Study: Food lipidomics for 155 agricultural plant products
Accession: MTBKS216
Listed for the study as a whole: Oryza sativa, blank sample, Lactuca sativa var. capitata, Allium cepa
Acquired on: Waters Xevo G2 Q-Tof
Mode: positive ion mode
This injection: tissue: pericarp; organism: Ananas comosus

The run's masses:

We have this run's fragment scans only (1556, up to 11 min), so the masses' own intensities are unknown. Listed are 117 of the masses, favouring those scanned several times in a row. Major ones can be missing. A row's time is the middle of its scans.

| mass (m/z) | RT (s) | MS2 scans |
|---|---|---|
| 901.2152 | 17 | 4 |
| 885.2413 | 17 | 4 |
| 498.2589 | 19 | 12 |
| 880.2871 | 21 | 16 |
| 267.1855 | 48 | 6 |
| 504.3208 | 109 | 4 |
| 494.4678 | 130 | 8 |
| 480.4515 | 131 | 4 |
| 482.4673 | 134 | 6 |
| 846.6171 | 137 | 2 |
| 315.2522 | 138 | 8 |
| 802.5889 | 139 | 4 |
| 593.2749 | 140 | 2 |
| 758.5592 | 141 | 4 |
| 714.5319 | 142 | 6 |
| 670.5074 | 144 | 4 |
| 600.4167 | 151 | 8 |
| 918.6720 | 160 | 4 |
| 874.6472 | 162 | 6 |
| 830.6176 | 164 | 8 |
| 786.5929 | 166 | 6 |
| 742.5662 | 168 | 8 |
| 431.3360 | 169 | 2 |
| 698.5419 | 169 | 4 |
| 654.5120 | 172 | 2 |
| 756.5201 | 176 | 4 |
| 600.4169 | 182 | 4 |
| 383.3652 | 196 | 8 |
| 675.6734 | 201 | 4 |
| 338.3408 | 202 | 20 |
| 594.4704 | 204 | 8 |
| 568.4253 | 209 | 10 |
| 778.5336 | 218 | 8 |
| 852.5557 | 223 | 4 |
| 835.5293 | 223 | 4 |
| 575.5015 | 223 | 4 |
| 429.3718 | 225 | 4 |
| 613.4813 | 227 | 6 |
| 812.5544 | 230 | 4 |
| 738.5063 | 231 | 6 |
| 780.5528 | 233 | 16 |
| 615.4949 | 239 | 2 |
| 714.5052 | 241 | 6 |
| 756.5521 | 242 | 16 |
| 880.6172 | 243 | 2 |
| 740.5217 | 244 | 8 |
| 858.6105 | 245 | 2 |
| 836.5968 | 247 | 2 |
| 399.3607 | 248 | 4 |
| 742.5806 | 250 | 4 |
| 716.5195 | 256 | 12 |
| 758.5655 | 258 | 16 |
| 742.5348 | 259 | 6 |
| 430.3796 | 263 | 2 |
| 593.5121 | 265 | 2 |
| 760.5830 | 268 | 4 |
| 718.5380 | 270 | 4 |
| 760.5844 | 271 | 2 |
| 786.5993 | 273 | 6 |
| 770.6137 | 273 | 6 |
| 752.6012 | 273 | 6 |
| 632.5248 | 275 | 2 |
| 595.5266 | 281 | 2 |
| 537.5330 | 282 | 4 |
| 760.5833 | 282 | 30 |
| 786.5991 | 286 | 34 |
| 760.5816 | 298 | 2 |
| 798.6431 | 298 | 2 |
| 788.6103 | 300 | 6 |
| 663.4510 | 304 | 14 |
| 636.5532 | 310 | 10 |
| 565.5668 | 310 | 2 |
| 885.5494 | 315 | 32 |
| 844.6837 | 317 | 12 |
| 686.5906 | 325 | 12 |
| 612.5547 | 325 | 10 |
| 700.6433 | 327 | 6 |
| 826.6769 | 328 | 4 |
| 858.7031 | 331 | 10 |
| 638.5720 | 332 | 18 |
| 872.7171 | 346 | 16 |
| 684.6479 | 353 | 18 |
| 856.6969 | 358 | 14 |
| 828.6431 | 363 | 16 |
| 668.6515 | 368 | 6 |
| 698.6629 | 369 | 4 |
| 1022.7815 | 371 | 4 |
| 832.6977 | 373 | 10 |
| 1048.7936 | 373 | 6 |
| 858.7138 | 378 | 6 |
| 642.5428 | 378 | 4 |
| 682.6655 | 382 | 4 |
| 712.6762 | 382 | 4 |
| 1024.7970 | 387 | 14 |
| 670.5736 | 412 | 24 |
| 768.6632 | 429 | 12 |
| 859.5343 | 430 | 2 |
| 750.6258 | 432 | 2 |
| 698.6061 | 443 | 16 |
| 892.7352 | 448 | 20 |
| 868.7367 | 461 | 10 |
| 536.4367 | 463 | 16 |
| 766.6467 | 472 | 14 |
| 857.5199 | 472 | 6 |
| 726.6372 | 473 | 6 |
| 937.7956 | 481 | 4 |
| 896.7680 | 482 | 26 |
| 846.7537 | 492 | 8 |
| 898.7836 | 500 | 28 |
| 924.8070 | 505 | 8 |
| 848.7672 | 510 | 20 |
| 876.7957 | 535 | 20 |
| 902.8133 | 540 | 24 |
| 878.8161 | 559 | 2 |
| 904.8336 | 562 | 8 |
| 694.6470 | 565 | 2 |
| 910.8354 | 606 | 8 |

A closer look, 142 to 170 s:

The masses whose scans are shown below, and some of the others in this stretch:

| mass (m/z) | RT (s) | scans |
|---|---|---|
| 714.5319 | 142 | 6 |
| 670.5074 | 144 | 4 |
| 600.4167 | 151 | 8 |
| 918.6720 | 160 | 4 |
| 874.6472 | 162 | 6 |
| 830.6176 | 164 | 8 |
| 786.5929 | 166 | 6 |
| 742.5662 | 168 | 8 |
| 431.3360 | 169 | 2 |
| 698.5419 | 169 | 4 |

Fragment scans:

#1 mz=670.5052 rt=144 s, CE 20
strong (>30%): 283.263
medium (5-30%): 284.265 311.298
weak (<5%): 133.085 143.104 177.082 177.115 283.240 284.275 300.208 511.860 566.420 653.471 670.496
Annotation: Tentatively CCCCCCCCCCCCCCCC(=O)OCCOCCOCCOCCOCCOCCOCCOCCOCCO or a related isomer (C34H68O11, [M+NH4]+). Likely class: Fatty Acyls.
Peak formulas, by exact mass:
283.263 C18H35O2+
283.240 C21H31+
133.085 C6H13O3+

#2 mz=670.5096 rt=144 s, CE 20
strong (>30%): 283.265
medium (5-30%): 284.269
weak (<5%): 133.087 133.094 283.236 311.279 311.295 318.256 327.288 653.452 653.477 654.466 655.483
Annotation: Likely CCCCCCCCCCCCCCCC(=O)OCCOCCOCCOCCOCCOCCOCCOCCOCCO or a close isomer (C34H68O11, [M+NH4]+). Likely class: Fatty Acyls.
Peak formulas, by exact mass:
283.265 C18H35O2+

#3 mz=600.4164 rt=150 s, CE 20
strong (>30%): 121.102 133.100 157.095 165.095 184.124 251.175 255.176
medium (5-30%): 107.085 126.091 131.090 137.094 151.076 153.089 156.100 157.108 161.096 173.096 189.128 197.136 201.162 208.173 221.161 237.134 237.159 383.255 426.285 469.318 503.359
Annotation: Small ions: 151.076 C9H11O2+, 121.102 C9H13+, 107.085 C8H11+.

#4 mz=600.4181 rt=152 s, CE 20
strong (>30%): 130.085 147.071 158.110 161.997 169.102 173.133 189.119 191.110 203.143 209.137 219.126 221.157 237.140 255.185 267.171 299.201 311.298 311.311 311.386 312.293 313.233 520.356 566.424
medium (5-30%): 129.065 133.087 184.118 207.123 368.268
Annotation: Small ions: 173.133 C13H17+, 169.102 C13H13+.

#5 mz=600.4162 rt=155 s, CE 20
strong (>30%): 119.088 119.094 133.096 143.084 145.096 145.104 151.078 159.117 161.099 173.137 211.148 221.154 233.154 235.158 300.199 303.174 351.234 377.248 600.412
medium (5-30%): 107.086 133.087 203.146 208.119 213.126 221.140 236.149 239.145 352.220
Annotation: Small ions: 159.117 C12H15+, 145.096 C6H13N2O2+, 133.096 C5H13N2O2+, 107.086 C8H11+.

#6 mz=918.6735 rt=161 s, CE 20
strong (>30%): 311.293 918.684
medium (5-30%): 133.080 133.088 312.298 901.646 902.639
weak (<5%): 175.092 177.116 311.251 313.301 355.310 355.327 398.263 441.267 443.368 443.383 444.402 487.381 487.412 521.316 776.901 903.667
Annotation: Tentatively CCCCCCCCCCCCCCCCCC(=O)OCCOCCOCCOCCOCCOCCOCCOCCOCCOCCOCCOCCOCCOCCO or a related isomer (C46H92O16, [M+NH4]+).
Peak formulas, by exact mass:
902.639 C45H92NO16+ (loss of CH4)
901.646 C46H93O16+ (loss of NH3)
311.293 C20H39O2+

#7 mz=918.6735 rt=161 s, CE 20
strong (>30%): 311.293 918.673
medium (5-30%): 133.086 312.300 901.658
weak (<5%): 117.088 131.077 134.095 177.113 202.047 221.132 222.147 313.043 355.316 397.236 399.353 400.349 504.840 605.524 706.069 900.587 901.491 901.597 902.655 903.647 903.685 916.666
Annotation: Tentatively CCCCCCCCCCCCCCCCCC(=O)OCCOCCOCCOCCOCCOCCOCCOCCOCCOCCOCCOCCOCCOCCO or a related isomer (C46H92O16, [M+NH4]+).
Peak formulas, by exact mass:
311.293 C20H39O2+
221.132 C17H17+
133.086 C6H13O3+

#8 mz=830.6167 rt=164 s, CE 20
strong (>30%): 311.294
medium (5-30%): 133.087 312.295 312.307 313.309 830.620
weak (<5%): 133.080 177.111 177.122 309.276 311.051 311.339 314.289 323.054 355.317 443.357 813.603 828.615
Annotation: Tentatively CCCCCCCCCCCCCCCCCC(=O)OCCOCCOCCOCCOCCOCCOCCOCCOCCOCCOCCOCCO or a related isomer (C42H84O14, [M+NH4]+). Likely class: Fatty Acyls.
Peak formulas, by exact mass:
313.309 C20H41O2+
311.294 C20H39O2+
133.087 C6H13O3+

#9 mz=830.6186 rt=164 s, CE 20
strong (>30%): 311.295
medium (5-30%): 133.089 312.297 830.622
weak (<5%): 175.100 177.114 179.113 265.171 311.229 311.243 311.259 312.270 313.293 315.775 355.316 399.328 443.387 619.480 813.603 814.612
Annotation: Likely CCCCCCCCCCCCCCCCCC(=O)OCCOCCOCCOCCOCCOCCOCCOCCOCCOCCOCCOCCO or a close isomer (C42H84O14, [M+NH4]+). Likely class: Fatty Acyls.
Peak formulas, by exact mass:
830.622 C42H88NO14+ precursor
311.295 C20H39O2+

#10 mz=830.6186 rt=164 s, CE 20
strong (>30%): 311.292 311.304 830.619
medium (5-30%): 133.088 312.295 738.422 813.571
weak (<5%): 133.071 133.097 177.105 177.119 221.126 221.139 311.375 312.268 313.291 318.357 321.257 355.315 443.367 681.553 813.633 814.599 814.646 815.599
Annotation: Composition C42H88NO14+; not identified further. A better scan would help confirm this.

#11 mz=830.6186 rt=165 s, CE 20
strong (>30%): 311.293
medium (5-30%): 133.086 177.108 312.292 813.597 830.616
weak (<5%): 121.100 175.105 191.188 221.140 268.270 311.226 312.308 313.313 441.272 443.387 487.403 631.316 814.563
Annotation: Tentatively CCCCCCCCCCCCCCCCCC(=O)OCCOCCOCCOCCOCCOCCOCCOCCOCCOCCOCCOCCO or a related isomer (C42H84O14, [M+NH4]+). Likely class: Fatty Acyls.
Peak formulas, by exact mass:
830.616 C42H88NO14+ precursor
813.597 C42H85O14+ (loss of NH3)
311.293 C20H39O2+
133.086 C6H13O3+

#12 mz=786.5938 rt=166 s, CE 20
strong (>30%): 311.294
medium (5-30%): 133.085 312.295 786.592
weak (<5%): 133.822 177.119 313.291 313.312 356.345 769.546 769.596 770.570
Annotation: Tentatively CCCCCCCCCCCCCCCCCC(=O)OCCOCCOCCOCCOCCOCCOCCOCCOCCOCCOCCO or a related isomer (C40H80O13, [M+NH4]+).
Peak formulas, by exact mass:
786.592 C40H84NO13+ precursor
311.294 C20H39O2+
133.085 C6H13O3+

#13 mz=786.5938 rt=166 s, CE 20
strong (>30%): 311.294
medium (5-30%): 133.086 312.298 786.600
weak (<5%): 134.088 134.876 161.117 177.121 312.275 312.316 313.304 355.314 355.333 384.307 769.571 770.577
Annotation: Tentatively CCCCCCCCCCCCCCCCCC(=O)OCCOCCOCCOCCOCCOCCOCCOCCOCCOCCOCCO or a related isomer (C40H80O13, [M+NH4]+).
Peak formulas, by exact mass:
786.600 C40H84NO13+ precursor
769.571 C40H81O13+ (loss of NH3)
311.294 C20H39O2+
133.086 C6H13O3+

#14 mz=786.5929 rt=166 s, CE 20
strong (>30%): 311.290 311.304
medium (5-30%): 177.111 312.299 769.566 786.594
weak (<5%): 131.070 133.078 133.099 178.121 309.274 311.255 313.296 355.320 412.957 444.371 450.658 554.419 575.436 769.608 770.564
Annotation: Composition C40H84NO13+; not identified further. A better scan would help confirm this. Much of the strong signal is not assigned to this ion.

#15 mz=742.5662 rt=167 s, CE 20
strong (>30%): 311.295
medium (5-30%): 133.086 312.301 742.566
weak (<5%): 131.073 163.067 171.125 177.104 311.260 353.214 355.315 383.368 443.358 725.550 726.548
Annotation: Tentatively CCCCCCCCCCCCCCCCCC(=O)OCCOCCOCCOCCOCCOCCOCCOCCOCCOCCO or a related isomer (C38H76O12, [M+NH4]+). Likely class: Fatty Acyls.
Peak formulas, by exact mass:
742.566 C38H80NO12+ precursor
383.368 C28H47+
311.295 C20H39O2+
133.086 C6H13O3+

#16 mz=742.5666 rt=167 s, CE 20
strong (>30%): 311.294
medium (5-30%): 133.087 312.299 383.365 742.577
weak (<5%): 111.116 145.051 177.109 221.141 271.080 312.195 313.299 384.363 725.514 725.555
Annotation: Tentatively CCCCCCCCCCCCCCCCCC(=O)OCCOCCOCCOCCOCCOCCOCCOCCOCCOCCO or a related isomer (C38H76O12, [M+NH4]+). Likely class: Fatty Acyls.
Peak formulas, by exact mass:
383.365 C28H47+
311.294 C20H39O2+
133.087 C6H13O3+

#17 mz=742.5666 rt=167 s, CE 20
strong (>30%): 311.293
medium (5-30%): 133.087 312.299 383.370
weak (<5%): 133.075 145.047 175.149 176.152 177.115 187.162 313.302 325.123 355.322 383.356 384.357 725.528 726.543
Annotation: Tentatively CCCCCCCCCCCCCCCCCC(=O)OCCOCCOCCOCCOCCOCCOCCOCCOCCOCCO or a related isomer (C38H76O12, [M+NH4]+). Likely class: Fatty Acyls.
Peak formulas, by exact mass:
383.370 C28H47+
311.293 C20H39O2+
133.087 C6H13O3+

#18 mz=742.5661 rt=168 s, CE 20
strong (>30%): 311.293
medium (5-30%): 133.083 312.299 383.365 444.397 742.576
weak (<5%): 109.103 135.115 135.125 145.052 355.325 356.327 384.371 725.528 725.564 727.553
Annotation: Tentatively CCCCCCCCCCCCCCCCCC(=O)OCCOCCOCCOCCOCCOCCOCCOCCOCCOCCO or a related isomer (C38H76O12, [M+NH4]+). Likely class: Fatty Acyls.
Peak formulas, by exact mass:
742.576 C38H80NO12+ precursor
383.365 C28H47+
311.293 C20H39O2+

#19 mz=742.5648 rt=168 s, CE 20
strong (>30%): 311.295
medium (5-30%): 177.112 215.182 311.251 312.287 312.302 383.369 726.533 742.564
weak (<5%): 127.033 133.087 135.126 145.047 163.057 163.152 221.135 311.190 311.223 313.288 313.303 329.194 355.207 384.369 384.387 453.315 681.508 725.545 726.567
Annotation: Tentatively CCCCCCCCCCCCCCCCCC(=O)OCCOCCOCCOCCOCCOCCOCCOCCOCCOCCO or a related isomer (C38H76O12, [M+NH4]+). Likely class: Fatty Acyls.
Peak formulas, by exact mass:
742.564 C38H80NO12+ precursor
726.533 C37H76NO12+ (loss of CH4)
383.369 C28H47+
311.295 C20H39O2+
177.112 C8H17O4+

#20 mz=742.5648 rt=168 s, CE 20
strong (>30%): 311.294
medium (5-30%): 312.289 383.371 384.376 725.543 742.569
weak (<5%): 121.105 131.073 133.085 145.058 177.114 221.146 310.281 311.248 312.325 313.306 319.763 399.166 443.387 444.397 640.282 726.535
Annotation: Tentatively CCCCCCCCCCCCCCCCCC(=O)OCCOCCOCCOCCOCCOCCOCCOCCOCCOCCO or a related isomer (C38H76O12, [M+NH4]+). Likely class: Fatty Acyls.
Peak formulas, by exact mass:
742.569 C38H80NO12+ precursor
725.543 C38H77O12+ (loss of NH3)
312.289 C19H38NO2+
311.294 C20H39O2+

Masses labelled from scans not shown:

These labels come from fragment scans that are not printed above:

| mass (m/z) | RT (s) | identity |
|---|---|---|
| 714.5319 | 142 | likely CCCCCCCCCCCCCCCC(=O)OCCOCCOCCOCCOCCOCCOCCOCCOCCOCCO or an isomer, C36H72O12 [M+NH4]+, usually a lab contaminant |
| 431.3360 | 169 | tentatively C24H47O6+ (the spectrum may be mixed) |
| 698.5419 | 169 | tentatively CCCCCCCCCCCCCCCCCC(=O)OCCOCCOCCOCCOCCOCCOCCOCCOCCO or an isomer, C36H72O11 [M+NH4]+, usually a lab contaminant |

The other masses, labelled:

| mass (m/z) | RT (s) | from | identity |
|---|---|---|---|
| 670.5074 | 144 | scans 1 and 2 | likely CCCCCCCCCCCCCCCC(=O)OCCOCCOCCOCCOCCOCCOCCOCCOCCO or an isomer, C34H68O11 [M+NH4]+, usually a lab contaminant |
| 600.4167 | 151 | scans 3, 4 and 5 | unknown |
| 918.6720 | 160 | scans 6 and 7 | tentatively CCCCCCCCCCCCCCCCCC(=O)OCCOCCOCCOCCOCCOCCOCCOCCOCCOCCOCCOCCOCCOCCO or an isomer, C46H92O16 [M+NH4]+, usually a lab contaminant |
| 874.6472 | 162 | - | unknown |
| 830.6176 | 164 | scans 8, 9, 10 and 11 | likely CCCCCCCCCCCCCCCCCC(=O)OCCOCCOCCOCCOCCOCCOCCOCCOCCOCCOCCOCCO or an isomer, C42H84O14 [M+NH4]+, usually a lab contaminant |
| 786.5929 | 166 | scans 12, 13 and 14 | tentatively CCCCCCCCCCCCCCCCCC(=O)OCCOCCOCCOCCOCCOCCOCCOCCOCCOCCOCCO or an isomer, C40H80O13 [M+NH4]+, usually a lab contaminant |
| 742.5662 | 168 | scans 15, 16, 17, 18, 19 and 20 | tentatively CCCCCCCCCCCCCCCCCC(=O)OCCOCCOCCOCCOCCOCCOCCOCCOCCOCCO or an isomer, C38H76O12 [M+NH4]+, usually a lab contaminant |